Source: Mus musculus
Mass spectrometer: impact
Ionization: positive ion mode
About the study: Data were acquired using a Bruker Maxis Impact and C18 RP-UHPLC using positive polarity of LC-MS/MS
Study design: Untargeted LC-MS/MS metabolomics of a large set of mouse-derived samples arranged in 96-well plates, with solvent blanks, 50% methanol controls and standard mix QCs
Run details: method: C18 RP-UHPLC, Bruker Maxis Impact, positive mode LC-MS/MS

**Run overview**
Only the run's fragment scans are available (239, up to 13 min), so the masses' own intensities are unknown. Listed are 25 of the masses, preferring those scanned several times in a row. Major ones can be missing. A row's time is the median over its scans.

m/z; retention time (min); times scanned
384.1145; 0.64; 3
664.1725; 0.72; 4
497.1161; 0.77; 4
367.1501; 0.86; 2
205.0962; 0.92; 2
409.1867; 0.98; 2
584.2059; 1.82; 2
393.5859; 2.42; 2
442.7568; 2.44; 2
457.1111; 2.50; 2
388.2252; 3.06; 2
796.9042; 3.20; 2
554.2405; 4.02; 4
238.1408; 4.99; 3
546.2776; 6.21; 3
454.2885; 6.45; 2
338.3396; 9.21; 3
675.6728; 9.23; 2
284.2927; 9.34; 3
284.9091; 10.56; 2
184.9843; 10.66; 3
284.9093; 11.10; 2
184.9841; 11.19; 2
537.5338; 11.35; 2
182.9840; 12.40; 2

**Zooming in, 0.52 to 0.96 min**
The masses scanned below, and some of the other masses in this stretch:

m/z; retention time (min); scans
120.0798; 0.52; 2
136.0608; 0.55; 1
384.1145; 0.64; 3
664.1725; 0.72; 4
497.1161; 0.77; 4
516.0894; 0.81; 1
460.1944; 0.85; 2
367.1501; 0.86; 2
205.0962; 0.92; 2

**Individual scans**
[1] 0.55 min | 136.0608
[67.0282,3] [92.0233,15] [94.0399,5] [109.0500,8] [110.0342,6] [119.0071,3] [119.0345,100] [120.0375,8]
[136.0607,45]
Level 2: Adenine | C5H5N5 | [M+H]+ | Nc1ncnc2[nH]cnc12. Compound class: Organoheterocyclic compounds > Imidazopyrimidines.
Peaks: 136.0607: C5H6N5+ precursor; 119.0345: C5H3N4+ (NH3 lost); 109.0500: C4H5N4+ (HCN lost); 94.0399: C4H4N3+ (CH2N2 lost); 92.0233: C4H2N3+ (CH4N2 lost); 67.0282: C3H3N2+ (C2H3N3 lost)

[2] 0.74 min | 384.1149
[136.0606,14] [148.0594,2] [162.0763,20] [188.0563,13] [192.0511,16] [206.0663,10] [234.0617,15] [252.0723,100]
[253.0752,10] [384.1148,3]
Level 2: S-N6-succinyladenosine | C14H17N5O8 | [M+H]+ | O=C(O)CC(Nc1ncnc2c1ncn2C1OC(CO)C(O)C1O)C(=O)O. Belongs to Nucleosides, nucleotides, and analogues > Purine nucleosides.
Peaks: 384.1148: C14H18N5O8+ precursor; 252.0723: C9H10N5O4+ (C5H8O4 lost); 234.0617: C9H8N5O3+ (C5H10O5 lost)

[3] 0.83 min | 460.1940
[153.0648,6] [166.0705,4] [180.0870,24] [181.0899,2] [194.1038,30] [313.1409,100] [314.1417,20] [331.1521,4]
5-methyltetrahydrofolic acid, CN1c2c(nc(N)[nH]c2=O)NCC1CNc1ccc(C(=O)NC(CCC(=O)O)C(=O)O)cc1; C20H25N7O6, [M+H]+. No standard was run. (p = 0.93). Class: Pteridines and derivatives.
Possible structures for C20H25N7O6 [M+H]+ (probability): 93% 5-methyltetrahydrofolic acid, CN1c2c(nc(N)[nH]c2=O)NCC1CNc1ccc(C(=O)NC(CCC(=O)O)C(=O)O)cc1; 7% other
Peaks: 153.0648: C7H9N2O2+

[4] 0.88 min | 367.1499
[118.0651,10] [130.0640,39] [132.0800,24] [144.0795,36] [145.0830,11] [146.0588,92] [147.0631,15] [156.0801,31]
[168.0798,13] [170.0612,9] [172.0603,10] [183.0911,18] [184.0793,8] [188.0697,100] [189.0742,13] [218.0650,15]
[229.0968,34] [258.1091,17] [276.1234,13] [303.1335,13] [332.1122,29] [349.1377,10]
C17H22N2O7, [M+H]+: 1-beta-D-Glucopyranosyl-L-tryptophan or an isomer (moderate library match). NC(Cc1cn(C2OC(CO)C(O)C(O)C2O)c2ccccc12)C(=O)O. Compound class: Nucleosides, nucleotides, and analogues > Nucleoside and nucleotide analogues.
Peaks: 332.1122: C17H18NO6+ (H2O + NH3 lost); 303.1335: C16H19N2O4+ (CH2O2 + H2O lost); 276.1234: C15H18NO4+ (C2H5NO3 lost); 258.1091: C15H16NO3+ (C2H7NO4 lost); 229.0968: C13H13N2O2+ (C4H10O5 lost); 218.0650: C8H12NO6+ (C9H11NO lost); 188.0697: C11H10NO2+ (C6H13NO5 lost); 184.0793: C5H14NO6+ (C12H9NO lost); 183.0911: C12H11N2+ (C5H12O7 lost); 172.0603: C7H10NO4+ (C10H13NO3 lost); 168.0798: C12H10N+ (C5H13NO7 lost); 156.0801: C11H10N+; 146.0588: C9H8NO+; 144.0795: C10H10N+; 132.0800: C9H10N+; 130.0640: C9H8N+; 118.0651: C8H8N+

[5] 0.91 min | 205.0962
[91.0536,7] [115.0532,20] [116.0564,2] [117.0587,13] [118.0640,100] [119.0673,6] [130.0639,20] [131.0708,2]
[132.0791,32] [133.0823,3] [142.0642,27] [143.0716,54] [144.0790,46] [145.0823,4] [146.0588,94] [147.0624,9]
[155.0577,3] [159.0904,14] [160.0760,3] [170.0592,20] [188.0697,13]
Tryptophan, C11H12N2O2, [M+H]+, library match (level 2). SMILES C(N)(Cc1c[nH]c2ccccc12)C(=O)O. Belongs to Indoles and derivatives.
Peaks: 188.0697: C11H10NO2+ (NH3 lost); 170.0592: C11H8NO+ (H2O + NH3 lost); 159.0904: C10H11N2+ tryptophan immonium; 146.0588: C9H8NO+ (C2H5NO lost); 144.0790: C10H10N+ (CH3NO2 lost); 142.0642: C10H8N+ (CH5NO2 lost); 132.0791: C9H10N+ (C2H3NO2 lost); 130.0639: C9H8N+ indolylmethyl (quinolinium); 118.0640: C8H8N+ (C3H5NO2 lost); 115.0532: C9H7+ (C2H6N2O2 lost); 91.0536: C7H7+ (C4H6N2O2 lost)

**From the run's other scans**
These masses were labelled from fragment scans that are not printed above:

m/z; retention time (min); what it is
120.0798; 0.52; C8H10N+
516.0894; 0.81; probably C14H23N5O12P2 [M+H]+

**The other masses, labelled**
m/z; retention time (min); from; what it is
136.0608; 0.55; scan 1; putatively Adenine, C5H5N5 [M+H]+
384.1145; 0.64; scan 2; putatively S-N6-succinyladenosine, C14H17N5O8 [M+H]+
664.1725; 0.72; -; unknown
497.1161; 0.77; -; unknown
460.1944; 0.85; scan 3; 5-methyltetrahydrofolic acid, C20H25N7O6 [M+H]+
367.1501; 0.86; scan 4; tentatively 1-beta-D-Glucopyranosyl-L-tryptophan or an isomer, C17H22N2O7 [M+H]+
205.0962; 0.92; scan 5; putatively Tryptophan, C11H12N2O2 [M+H]+